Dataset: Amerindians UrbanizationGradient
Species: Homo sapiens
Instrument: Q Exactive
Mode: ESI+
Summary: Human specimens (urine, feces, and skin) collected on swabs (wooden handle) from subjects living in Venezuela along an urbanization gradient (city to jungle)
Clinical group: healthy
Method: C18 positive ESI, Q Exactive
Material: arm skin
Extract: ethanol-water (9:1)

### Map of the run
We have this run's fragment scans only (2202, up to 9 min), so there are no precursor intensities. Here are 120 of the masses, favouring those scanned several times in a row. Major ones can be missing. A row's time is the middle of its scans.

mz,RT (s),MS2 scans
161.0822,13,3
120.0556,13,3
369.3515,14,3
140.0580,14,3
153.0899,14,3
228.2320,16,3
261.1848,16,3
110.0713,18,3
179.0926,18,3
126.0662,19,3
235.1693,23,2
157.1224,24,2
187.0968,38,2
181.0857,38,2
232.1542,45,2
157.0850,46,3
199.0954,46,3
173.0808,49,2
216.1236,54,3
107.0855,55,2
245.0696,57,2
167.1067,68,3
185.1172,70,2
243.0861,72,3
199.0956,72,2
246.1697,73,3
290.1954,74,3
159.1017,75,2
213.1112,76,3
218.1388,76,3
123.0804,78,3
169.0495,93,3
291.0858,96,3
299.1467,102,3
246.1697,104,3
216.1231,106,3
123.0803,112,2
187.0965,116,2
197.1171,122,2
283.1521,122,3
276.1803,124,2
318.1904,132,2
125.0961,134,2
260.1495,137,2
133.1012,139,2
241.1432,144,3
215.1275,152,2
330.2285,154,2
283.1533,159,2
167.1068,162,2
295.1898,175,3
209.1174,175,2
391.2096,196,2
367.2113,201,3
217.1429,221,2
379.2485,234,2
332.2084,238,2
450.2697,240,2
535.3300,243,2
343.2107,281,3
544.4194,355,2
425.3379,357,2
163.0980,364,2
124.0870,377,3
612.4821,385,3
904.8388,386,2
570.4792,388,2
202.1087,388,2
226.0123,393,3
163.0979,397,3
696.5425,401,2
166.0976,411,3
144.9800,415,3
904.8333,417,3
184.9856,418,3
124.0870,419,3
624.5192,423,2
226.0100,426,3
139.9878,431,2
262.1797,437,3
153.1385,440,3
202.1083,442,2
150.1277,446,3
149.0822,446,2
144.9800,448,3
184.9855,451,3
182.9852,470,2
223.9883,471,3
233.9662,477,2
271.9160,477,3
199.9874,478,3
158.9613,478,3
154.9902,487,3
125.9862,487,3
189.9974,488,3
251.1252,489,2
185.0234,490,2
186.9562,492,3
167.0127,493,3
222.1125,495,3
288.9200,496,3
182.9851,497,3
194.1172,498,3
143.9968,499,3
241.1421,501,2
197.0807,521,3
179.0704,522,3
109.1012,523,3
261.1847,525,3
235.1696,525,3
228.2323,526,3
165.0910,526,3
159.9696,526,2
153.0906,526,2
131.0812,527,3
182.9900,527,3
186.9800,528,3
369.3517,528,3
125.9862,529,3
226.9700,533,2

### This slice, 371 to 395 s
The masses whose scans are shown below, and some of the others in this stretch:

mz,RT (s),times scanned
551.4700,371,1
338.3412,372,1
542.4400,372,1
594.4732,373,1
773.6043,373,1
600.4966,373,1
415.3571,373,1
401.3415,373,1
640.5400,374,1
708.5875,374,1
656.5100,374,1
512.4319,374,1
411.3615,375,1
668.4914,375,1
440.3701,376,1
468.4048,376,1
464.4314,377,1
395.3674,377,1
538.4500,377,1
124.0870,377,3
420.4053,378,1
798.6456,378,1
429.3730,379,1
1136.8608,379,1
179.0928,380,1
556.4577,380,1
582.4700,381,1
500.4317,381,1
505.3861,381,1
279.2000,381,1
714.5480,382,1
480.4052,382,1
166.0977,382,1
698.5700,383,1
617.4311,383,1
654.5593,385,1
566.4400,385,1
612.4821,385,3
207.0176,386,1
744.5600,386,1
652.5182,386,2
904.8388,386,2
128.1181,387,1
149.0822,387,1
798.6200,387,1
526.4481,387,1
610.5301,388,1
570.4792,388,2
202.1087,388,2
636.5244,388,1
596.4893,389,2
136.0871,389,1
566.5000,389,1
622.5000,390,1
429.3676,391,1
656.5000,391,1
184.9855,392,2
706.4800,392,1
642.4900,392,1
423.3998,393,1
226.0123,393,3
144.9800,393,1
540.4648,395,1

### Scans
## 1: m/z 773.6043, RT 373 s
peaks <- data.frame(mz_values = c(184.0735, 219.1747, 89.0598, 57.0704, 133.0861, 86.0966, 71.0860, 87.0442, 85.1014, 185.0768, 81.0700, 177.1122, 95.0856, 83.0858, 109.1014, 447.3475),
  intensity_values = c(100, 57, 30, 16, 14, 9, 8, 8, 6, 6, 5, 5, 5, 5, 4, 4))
Small ions: 89.0598 C4H9O2+, 87.0442 C4H7O2+, 86.0966 C5H12N+, 85.1014 C6H13+, 81.0700 C6H9+, 71.0860 C5H11+, 57.0704 C4H9+. No confident formula. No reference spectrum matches.

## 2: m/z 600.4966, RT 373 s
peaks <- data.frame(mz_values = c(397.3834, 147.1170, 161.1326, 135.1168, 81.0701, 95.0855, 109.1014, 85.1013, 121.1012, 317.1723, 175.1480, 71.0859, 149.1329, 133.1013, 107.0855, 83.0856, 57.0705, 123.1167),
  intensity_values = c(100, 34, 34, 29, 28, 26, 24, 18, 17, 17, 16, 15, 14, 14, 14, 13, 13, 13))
Small ions: 161.1326 C12H17+, 149.1329 C11H17+, 147.1170 C11H15+, 135.1168 C10H15+, 123.1167 C9H15+, 109.1014 C8H13+, 107.0855 C8H11+, 95.0855 C7H11+, 85.1013 C6H13+, 83.0856 C6H11+, 81.0701 C6H9+, 71.0859 C5H11+, 57.0705 C4H9+. Tentative formulas, best first: C38H66NO4+, score 0.30. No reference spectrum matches.

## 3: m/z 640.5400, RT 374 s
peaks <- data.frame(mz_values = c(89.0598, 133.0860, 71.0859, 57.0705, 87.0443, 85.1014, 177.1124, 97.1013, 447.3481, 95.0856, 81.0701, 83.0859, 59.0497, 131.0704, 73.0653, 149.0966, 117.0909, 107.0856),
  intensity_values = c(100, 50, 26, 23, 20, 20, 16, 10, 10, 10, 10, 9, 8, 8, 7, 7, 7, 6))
Tentatively CCCCCCCCCCCCCCCCCCOCCOCCOCCOCCOCCOCCOCCOCCO or a related isomer (C34H70O9, [M+NH4]+). Class: Organooxygen compounds.
Fragment ions:
57.0705 = C4H9+
59.0497 = C3H7O+
71.0859 = C5H11+
73.0653 = C4H9O+
81.0701 = C6H9+
83.0859 = C6H11+
85.1014 = C6H13+
87.0443 = C4H7O2+
95.0856 = C7H11+
97.1013 = C7H13+
107.0856 = C8H11+
117.0909 = C6H13O2+
131.0704 = C6H11O3+

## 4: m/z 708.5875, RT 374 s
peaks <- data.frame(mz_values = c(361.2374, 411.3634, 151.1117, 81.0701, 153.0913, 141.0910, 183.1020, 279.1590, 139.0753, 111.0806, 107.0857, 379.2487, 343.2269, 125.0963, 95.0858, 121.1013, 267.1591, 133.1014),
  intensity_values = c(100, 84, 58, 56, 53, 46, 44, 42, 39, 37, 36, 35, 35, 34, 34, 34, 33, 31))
Small ions: 151.1117 C10H15O+, 141.0910 C8H13O2+, 111.0806 C7H11O+, 107.0857 C8H11+, 95.0858 C7H11+, 81.0701 C6H9+. No confident formula. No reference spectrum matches.

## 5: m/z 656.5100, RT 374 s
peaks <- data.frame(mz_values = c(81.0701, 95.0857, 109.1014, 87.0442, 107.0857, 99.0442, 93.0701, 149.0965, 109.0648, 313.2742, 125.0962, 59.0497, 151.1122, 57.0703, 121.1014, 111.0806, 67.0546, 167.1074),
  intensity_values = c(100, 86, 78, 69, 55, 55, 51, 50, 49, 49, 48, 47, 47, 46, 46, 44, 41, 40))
Tentatively Squamostatin-A, CCCCCCC(O)CCCC(O)C1CCC(C(O)CCC(O)C2CCC(CCCCCCCCCC3=CC(C)OC3=O)O2)O1 or a related isomer (C37H66O8, [M+NH4]+). Class: Fatty Acyls.
Fragment ions:
57.0703 = C4H9+
59.0497 = C3H7O+
67.0546 = C5H7+
81.0701 = C6H9+
87.0442 = C4H7O2+
93.0701 = C7H9+
95.0857 = C7H11+
99.0442 = C5H7O2+
107.0857 = C8H11+
109.0648 = C7H9O+
109.1014 = C8H13+
111.0806 = C7H11O+
151.1122 = C10H15O+
167.1074 = C10H15O2+
313.2742 = C19H37O3+

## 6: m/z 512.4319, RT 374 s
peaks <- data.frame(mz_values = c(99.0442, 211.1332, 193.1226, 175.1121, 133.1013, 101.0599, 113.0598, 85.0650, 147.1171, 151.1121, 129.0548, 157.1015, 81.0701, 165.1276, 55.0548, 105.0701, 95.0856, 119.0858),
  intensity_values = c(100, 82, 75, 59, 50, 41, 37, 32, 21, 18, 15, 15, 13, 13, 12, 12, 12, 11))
Ion C30H58NO5+, likely [M+NH4]+ of C30H54O5; structure open.
Fragment ions:
55.0548 = C4H7+
81.0701 = C6H9+
85.0650 = C5H9O+
95.0856 = C7H11+
99.0442 = C5H7O2+
101.0599 = C5H9O2+
105.0701 = C8H9+
113.0598 = C6H9O2+
119.0858 = C9H11+
129.0548 = C6H9O3+
147.1171 = C11H15+
151.1121 = C10H15O+
157.1015 = C12H13+
165.1276 = C11H17O+
175.1121 = C12H15O+
193.1226 = C12H17O2+
211.1332 = C12H19O3+

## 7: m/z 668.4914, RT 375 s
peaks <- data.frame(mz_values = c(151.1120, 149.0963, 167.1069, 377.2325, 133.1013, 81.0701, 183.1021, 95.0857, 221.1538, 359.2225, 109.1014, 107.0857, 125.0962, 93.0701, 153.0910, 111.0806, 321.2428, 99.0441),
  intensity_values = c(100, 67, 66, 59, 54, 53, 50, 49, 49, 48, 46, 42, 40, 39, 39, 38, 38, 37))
Small ions: 151.1120 C10H15O+, 111.0806 C7H11O+, 109.1014 C8H13+, 107.0857 C8H11+, 99.0441 C5H7O2+, 95.0857 C7H11+, 93.0701 C7H9+, 81.0701 C6H9+. Tentative formulas, best first: C41H66NO6+, score 0.15. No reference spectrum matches.

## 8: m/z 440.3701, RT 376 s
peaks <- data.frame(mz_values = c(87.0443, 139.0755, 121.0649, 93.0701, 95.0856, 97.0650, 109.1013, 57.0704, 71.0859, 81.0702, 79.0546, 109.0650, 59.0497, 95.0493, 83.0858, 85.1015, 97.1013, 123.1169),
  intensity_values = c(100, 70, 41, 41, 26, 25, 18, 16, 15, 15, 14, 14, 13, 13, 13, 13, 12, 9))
Small ions: 123.1169 C9H15+, 121.0649 C8H9O+, 109.1013 C8H13+, 109.0650 C7H9O+, 97.1013 C7H13+, 97.0650 C6H9O+, 95.0856 C7H11+, 95.0493 C6H7O+, 93.0701 C7H9+, 87.0443 C4H7O2+, 85.1015 C6H13+, 83.0858 C6H11+, 81.0702 C6H9+, 79.0546 C6H7+, 71.0859 C5H11+, 59.0497 C3H7O+, 57.0704 C4H9+. No confident formula. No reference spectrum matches.

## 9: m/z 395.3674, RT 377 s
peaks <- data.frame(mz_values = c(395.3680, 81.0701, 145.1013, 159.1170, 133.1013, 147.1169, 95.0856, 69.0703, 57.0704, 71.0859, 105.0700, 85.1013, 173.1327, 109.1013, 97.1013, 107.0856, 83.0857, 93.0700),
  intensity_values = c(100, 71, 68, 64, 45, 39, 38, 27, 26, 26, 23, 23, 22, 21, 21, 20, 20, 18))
Ion C29H47+, likely [M+H-2H2O]+ of C29H50O2; structure open. Class: Steroids and steroid derivatives.
Fragment ions:
57.0704 = C4H9+
69.0703 = C5H9+
71.0859 = C5H11+
81.0701 = C6H9+
83.0857 = C6H11+
85.1013 = C6H13+
93.0700 = C7H9+
95.0856 = C7H11+
97.1013 = C7H13+
105.0700 = C8H9+
107.0856 = C8H11+
109.1013 = C8H13+
145.1013 = C11H13+
147.1169 = C11H15+
159.1170 = C12H15+
173.1327 = C13H17+
395.3680 = precursor

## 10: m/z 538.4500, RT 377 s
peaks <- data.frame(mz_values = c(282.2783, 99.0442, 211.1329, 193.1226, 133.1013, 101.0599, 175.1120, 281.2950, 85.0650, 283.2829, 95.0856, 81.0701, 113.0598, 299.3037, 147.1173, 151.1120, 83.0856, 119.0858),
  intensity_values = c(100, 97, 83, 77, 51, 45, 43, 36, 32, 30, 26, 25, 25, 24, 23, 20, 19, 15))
Small ions: 151.1120 C10H15O+, 147.1173 C11H15+, 119.0858 C9H11+, 113.0598 C6H9O2+, 101.0599 C5H9O2+, 99.0442 C5H7O2+, 95.0856 C7H11+, 85.0650 C5H9O+, 83.0856 C6H11+, 81.0701 C6H9+. No confident formula. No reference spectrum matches.

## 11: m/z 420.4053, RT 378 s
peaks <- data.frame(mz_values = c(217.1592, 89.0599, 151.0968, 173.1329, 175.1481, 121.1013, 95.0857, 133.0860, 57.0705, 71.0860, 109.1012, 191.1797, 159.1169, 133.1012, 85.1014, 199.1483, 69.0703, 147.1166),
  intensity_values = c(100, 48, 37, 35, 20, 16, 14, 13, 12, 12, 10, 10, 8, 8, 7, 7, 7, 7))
Ion C24H54NO4+, likely [M+NH4]+ of C24H50O4; structure open. Class: Organooxygen compounds.
Fragment ions:
57.0705 = C4H9+
69.0703 = C5H9+
71.0860 = C5H11+
85.1014 = C6H13+
95.0857 = C7H11+
109.1012 = C8H13+
147.1166 = C11H15+
151.0968 = C6H15O4+
175.1481 = C13H19+
191.1797 = C14H23+
Structure candidates for C24H50O4 [M+NH4]+, most likely first:
43% 2-[2-(2-octadecoxyethoxy)ethoxy]ethanol, CCCCCCCCCCCCCCCCCCOCCOCCOCCO
57% something else

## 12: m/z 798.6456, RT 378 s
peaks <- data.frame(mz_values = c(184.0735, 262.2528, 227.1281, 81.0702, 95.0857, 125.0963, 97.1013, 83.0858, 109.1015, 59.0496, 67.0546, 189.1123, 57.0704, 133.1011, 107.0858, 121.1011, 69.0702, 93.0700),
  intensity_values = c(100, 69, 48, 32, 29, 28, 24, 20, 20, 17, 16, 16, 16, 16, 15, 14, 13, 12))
Small ions: 109.1015 C8H13+, 107.0858 C8H11+, 97.1013 C7H13+, 95.0857 C7H11+, 93.0700 C7H9+, 83.0858 C6H11+, 81.0702 C6H9+, 69.0702 C5H9+, 67.0546 C5H7+, 59.0496 C3H7O+, 57.0704 C4H9+. No confident formula. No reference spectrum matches.

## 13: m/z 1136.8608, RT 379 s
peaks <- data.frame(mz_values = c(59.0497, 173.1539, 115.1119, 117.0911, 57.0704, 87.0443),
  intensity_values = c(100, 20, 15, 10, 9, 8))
Small ions: 173.1539 C10H21O2+, 117.0911 C6H13O2+, 115.1119 C7H15O+, 87.0443 C4H7O2+, 59.0497 C3H7O+, 57.0704 C4H9+. No confident formula. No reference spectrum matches.

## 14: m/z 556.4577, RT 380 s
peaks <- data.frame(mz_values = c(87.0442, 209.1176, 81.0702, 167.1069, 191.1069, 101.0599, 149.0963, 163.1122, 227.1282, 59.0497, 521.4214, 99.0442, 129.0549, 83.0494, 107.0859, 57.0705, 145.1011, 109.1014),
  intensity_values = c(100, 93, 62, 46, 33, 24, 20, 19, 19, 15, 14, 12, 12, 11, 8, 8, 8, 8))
Ion C32H62NO6+, likely [M+NH4]+ of C32H58O6; structure open.
Fragment ions:
57.0705 = C4H9+
59.0497 = C3H7O+
81.0702 = C6H9+
83.0494 = C5H7O+
87.0442 = C4H7O2+
99.0442 = C5H7O2+
101.0599 = C5H9O2+
107.0859 = C8H11+
109.1014 = C8H13+
129.0549 = C6H9O3+
145.1011 = C11H13+
163.1122 = C11H15O+
167.1069 = C10H15O2+
191.1069 = C12H15O2+
209.1176 = C12H17O3+
227.1282 = C12H19O4+
521.4214 = C32H57O5+

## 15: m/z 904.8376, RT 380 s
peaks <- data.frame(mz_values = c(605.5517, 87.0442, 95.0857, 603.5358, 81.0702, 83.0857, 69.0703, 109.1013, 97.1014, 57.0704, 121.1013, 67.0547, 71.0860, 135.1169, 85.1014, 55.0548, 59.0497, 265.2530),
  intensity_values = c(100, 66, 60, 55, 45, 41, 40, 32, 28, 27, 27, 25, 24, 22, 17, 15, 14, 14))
[M+NH4]+ of TG 54:2, C57H106O6 (rule-based lipid annotation). Only the total of carbons and double bonds is known.
Fragment ions:
55.0548 = C4H7+
57.0704 = C4H9+
59.0497 = C3H7O+
67.0547 = C5H7+
69.0703 = C5H9+
71.0860 = C5H11+
81.0702 = C6H9+
83.0857 = C6H11+
85.1014 = C6H13+
87.0442 = C4H7O2+
95.0857 = C7H11+
97.1014 = C7H13+
109.1013 = C8H13+
135.1169 = C10H15+
265.2530 = C18H33O+
603.5358 = C39H71O4+
605.5517 = C39H73O4+

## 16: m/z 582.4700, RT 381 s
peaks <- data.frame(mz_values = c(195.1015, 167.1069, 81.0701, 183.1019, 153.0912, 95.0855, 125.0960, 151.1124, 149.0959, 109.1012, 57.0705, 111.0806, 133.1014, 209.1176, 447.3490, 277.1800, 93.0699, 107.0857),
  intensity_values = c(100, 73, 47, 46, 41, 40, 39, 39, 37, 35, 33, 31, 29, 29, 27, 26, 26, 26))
Small ions: 151.1124 C10H15O+, 111.0806 C7H11O+, 109.1012 C8H13+, 107.0857 C8H11+, 95.0855 C7H11+, 93.0699 C7H9+, 81.0701 C6H9+, 57.0705 C4H9+. Tentative formulas, best first: C34H64NO6+, score 0.20. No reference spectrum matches.

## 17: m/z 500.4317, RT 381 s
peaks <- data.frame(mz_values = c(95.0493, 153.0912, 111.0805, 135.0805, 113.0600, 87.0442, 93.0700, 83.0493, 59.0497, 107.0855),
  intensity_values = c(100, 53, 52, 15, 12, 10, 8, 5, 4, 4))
Tentative formulas, best first: C29H58NO5+, score 0.90. Assuming C29H58NO5+: fragment formulas: 153.0912 C9H13O2+, 113.0600 C6H9O2+, 111.0805 C7H11O+, 107.0855 C8H11+, 95.0493 C6H7O+, 93.0700 C7H9+, 87.0442 C4H7O2+, 83.0493 C5H7O+, 59.0497 C3H7O+. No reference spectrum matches.

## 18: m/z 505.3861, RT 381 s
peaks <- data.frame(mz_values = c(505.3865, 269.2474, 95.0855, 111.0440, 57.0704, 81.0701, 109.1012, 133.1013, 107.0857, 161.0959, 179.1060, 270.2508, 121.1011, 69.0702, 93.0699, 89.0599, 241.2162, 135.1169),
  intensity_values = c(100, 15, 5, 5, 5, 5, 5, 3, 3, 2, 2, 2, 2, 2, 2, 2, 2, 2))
Small ions: 135.1169 C10H15+, 111.0440 C6H7O2+, 109.1012 C8H13+, 107.0857 C8H11+, 95.0855 C7H11+, 93.0699 C7H9+, 89.0599 C4H9O2+, 81.0701 C6H9+, 69.0702 C5H9+, 57.0704 C4H9+. No confident formula. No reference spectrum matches.

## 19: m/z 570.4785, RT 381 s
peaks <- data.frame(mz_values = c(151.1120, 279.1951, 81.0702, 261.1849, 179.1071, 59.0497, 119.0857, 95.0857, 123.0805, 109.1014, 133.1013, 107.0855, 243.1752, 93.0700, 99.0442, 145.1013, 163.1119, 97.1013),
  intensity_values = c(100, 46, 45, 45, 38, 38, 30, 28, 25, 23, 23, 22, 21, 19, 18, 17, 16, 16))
Small ions: 163.1119 C11H15O+, 151.1120 C10H15O+, 145.1013 C11H13+, 119.0857 C9H11+, 109.1014 C8H13+, 107.0855 C8H11+, 99.0442 C5H7O2+, 97.1013 C7H13+, 95.0857 C7H11+, 93.0700 C7H9+, 81.0702 C6H9+, 59.0497 C3H7O+. No confident formula. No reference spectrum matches.

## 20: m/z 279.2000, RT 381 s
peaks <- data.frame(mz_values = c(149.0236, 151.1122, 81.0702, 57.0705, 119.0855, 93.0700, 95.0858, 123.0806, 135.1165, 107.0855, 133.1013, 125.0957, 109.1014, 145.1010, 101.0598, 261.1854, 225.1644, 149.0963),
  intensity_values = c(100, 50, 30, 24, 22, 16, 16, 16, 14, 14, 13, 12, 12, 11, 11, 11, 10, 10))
Small ions: 57.0705 C4H9+. No confident formula. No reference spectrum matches.

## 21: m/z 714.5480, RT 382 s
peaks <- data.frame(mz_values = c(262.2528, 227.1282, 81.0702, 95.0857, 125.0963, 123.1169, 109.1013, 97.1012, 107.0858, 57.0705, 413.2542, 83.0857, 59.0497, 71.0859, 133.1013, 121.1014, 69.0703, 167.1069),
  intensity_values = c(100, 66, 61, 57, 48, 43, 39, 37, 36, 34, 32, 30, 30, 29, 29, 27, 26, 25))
Ion C40H76NO9+, likely [M+H]+ of C40H75NO9; structure open. A better scan would help confirm this.
Fragment ions:
57.0705 = C4H9+
59.0497 = C3H7O+
69.0703 = C5H9+
71.0859 = C5H11+
81.0702 = C6H9+
83.0857 = C6H11+
95.0857 = C7H11+
97.1012 = C7H13+
107.0858 = C8H11+
109.1013 = C8H13+
123.1169 = C9H15+
167.1069 = C10H15O2+
227.1282 = C12H19O4+
262.2528 = C18H32N+
413.2542 = C22H37O7+

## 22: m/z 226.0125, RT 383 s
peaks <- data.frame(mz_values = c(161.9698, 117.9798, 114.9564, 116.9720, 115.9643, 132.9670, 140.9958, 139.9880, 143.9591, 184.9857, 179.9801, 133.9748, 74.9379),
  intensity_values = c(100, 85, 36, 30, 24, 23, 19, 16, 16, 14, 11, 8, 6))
Reads as inorganic or metal-containing ion.

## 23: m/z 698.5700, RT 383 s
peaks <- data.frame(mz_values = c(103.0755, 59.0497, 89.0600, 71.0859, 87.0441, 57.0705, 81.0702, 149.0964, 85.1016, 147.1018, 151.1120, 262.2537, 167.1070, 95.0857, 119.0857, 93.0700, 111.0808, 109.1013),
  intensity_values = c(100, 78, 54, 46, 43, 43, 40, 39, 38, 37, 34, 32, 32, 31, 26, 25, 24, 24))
Small ions: 151.1120 C10H15O+, 147.1018 C7H15O3+, 119.0857 C9H11+, 111.0808 C7H11O+, 109.1013 C8H13+, 103.0755 C5H11O2+, 95.0857 C7H11+, 93.0700 C7H9+, 89.0600 C4H9O2+, 87.0441 C4H7O2+, 85.1016 C6H13+, 81.0702 C6H9+, 71.0859 C5H11+, 59.0497 C3H7O+, 57.0705 C4H9+. Tentative formulas, best first: C44H76NO5+, score 0.47. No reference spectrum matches.

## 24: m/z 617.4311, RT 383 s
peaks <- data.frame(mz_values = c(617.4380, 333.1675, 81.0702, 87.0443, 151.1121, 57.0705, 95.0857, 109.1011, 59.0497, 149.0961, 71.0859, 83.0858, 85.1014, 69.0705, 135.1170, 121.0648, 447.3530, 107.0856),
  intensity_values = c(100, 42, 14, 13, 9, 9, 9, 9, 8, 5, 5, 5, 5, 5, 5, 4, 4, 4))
Small ions: 151.1121 C10H15O+, 135.1170 C10H15+, 121.0648 C8H9O+, 109.1011 C8H13+, 107.0856 C8H11+, 95.0857 C7H11+, 87.0443 C4H7O2+, 85.1014 C6H13+, 83.0858 C6H11+, 81.0702 C6H9+, 71.0859 C5H11+, 69.0705 C5H9+, 59.0497 C3H7O+, 57.0705 C4H9+. No confident formula. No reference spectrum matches.

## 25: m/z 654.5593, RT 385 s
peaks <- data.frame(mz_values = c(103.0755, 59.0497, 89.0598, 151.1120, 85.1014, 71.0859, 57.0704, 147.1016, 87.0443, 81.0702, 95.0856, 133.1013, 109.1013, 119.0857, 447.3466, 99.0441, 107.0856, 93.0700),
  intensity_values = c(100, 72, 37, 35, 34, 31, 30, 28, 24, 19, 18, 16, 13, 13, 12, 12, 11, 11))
Small ions: 151.1120 C10H15O+, 147.1016 C7H15O3+, 119.0857 C9H11+, 109.1013 C8H13+, 107.0856 C8H11+, 103.0755 C5H11O2+, 99.0441 C5H7O2+, 95.0856 C7H11+, 93.0700 C7H9+, 89.0598 C4H9O2+, 87.0443 C4H7O2+, 85.1014 C6H13+, 81.0702 C6H9+, 71.0859 C5H11+, 59.0497 C3H7O+, 57.0704 C4H9+. No confident formula. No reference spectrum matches.

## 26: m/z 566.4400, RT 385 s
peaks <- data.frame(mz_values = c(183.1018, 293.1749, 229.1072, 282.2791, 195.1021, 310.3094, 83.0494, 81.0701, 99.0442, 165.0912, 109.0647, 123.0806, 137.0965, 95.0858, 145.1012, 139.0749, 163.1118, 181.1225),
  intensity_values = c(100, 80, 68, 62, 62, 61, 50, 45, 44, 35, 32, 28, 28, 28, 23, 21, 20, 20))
Best ion formula, uncertain: C33H60NO6+. This ion alone may not settle the call.
Fragment ions:
81.0701 = C6H9+
83.0494 = C5H7O+
95.0858 = C7H11+
99.0442 = C5H7O2+
109.0647 = C7H9O+
137.0965 = C9H13O+
139.0749 = C8H11O2+
145.1012 = C11H13+
163.1118 = C11H15O+
165.0912 = C10H13O2+
181.1225 = C11H17O2+
183.1018 = C10H15O3+
195.1021 = C11H15O3+
229.1072 = C11H17O5+
282.2791 = C18H36NO+
293.1749 = C17H25O4+
310.3094 = C20H40NO+

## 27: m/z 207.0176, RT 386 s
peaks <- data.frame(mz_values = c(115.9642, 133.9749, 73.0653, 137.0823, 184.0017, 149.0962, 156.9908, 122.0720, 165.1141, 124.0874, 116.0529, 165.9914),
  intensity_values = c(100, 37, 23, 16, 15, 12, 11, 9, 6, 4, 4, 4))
Reads as inorganic or metal-containing ion. A better scan would help confirm this.

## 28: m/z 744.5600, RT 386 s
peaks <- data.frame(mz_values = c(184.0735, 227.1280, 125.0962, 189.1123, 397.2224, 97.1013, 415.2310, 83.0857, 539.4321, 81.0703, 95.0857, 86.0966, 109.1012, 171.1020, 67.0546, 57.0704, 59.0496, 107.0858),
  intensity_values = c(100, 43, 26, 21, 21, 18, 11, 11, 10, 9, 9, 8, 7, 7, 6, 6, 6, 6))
Small ions: 171.1020 C9H15O3+, 109.1012 C8H13+, 107.0858 C8H11+, 97.1013 C7H13+, 95.0857 C7H11+, 86.0966 C5H12N+, 83.0857 C6H11+, 81.0703 C6H9+, 67.0546 C5H7+, 59.0496 C3H7O+, 57.0704 C4H9+. No confident formula. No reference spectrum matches.

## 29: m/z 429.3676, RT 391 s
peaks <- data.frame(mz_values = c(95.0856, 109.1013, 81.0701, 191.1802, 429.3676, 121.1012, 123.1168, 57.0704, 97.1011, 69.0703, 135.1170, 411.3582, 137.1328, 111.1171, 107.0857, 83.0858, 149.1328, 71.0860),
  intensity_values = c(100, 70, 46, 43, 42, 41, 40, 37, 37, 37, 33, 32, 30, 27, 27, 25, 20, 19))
Formula C24H48N2O4 ([M+H]+), rings plus double bonds: 2. No structure assigned.
Fragment ions:
57.0704 = C4H9+
69.0703 = C5H9+
71.0860 = C5H11+
81.0701 = C6H9+
83.0858 = C6H11+
95.0856 = C7H11+
97.1011 = C7H13+
107.0857 = C8H11+
109.1013 = C8H13+
111.1171 = C8H15+
123.1168 = C9H15+
135.1170 = C10H15+
137.1328 = C10H17+
149.1328 = C11H17+
191.1802 = C14H23+
411.3582 = C24H47N2O3+
429.3676 = precursor

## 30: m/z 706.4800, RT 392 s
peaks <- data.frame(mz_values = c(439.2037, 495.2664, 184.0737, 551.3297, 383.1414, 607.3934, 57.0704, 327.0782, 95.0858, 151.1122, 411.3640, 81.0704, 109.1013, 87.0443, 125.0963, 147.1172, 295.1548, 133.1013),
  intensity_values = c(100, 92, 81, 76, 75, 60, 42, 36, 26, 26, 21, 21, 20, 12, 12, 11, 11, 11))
ether phosphatidylcholine; PC O-32:7; C40H68NO7P; [M+H]+. Sum composition; the individual chains are not resolved.
Fragment ions:
57.0704 = C4H9+
81.0704 = C6H9+
87.0443 = C4H7O2+
95.0858 = C7H11+
109.1013 = C8H13+
147.1172 = C11H15+
151.1122 = C10H15O+
184.0737 = C5H15NO4P+
327.0782 = C18H16O4P+
383.1414 = C22H24O4P+
411.3640 = C29H47O+
607.3934 = C38H56O4P+

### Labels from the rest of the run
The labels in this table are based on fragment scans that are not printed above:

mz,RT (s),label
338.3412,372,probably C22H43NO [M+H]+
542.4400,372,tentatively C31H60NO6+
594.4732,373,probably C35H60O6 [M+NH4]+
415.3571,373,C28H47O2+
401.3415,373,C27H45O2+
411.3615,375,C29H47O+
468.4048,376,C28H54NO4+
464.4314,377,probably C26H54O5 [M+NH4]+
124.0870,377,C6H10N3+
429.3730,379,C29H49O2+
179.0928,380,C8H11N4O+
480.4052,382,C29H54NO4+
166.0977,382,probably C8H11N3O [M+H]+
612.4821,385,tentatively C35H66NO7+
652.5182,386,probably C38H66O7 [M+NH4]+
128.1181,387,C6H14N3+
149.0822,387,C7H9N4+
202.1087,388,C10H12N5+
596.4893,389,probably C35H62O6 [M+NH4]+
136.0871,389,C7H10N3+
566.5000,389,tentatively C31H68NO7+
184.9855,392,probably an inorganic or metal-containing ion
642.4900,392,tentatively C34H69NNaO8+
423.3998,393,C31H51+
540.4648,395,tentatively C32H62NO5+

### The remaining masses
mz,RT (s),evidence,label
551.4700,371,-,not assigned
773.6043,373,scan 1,not assigned
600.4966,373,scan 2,not assigned
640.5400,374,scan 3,"tentatively CCCCCCCCCCCCCCCCCCOCCOCCOCCOCCOCCOCCOCCOCCO or an isomer, C34H70O9 [M+NH4]+, usually a lab contaminant"
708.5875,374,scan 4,not assigned
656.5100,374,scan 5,"tentatively Squamostatin-A or an isomer, C37H66O8 [M+NH4]+"
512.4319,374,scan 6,probably C30H54O5 [M+NH4]+
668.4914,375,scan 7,not assigned
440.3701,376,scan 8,not assigned
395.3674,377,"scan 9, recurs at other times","probably C29H50O2 [M+H-2H2O]+ (perhaps background, or a peak's tail)"
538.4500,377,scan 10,not assigned
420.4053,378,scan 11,probably C24H50O4 [M+NH4]+
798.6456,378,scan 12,not assigned
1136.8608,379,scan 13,not assigned
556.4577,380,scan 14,probably C32H58O6 [M+NH4]+
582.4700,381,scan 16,not assigned
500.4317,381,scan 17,not assigned
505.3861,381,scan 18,not assigned
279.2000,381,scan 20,not assigned
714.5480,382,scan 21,probably C40H75NO9 [M+H]+
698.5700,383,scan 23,not assigned
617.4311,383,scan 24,not assigned
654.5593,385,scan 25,not assigned
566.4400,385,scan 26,tentatively C33H60NO6+
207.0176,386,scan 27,probably an inorganic or metal-containing ion
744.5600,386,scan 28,not assigned
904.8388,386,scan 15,"TG 54:2, C57H106O6 [M+NH4]+"
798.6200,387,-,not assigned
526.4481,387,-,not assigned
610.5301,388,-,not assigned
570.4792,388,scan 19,not assigned
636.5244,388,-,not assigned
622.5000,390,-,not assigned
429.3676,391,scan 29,probably C24H48N2O4 [M+H]+
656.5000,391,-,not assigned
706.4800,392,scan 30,"PC O-32:7, C40H68NO7P [M+H]+"
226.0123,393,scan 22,probably an inorganic or metal-containing ion
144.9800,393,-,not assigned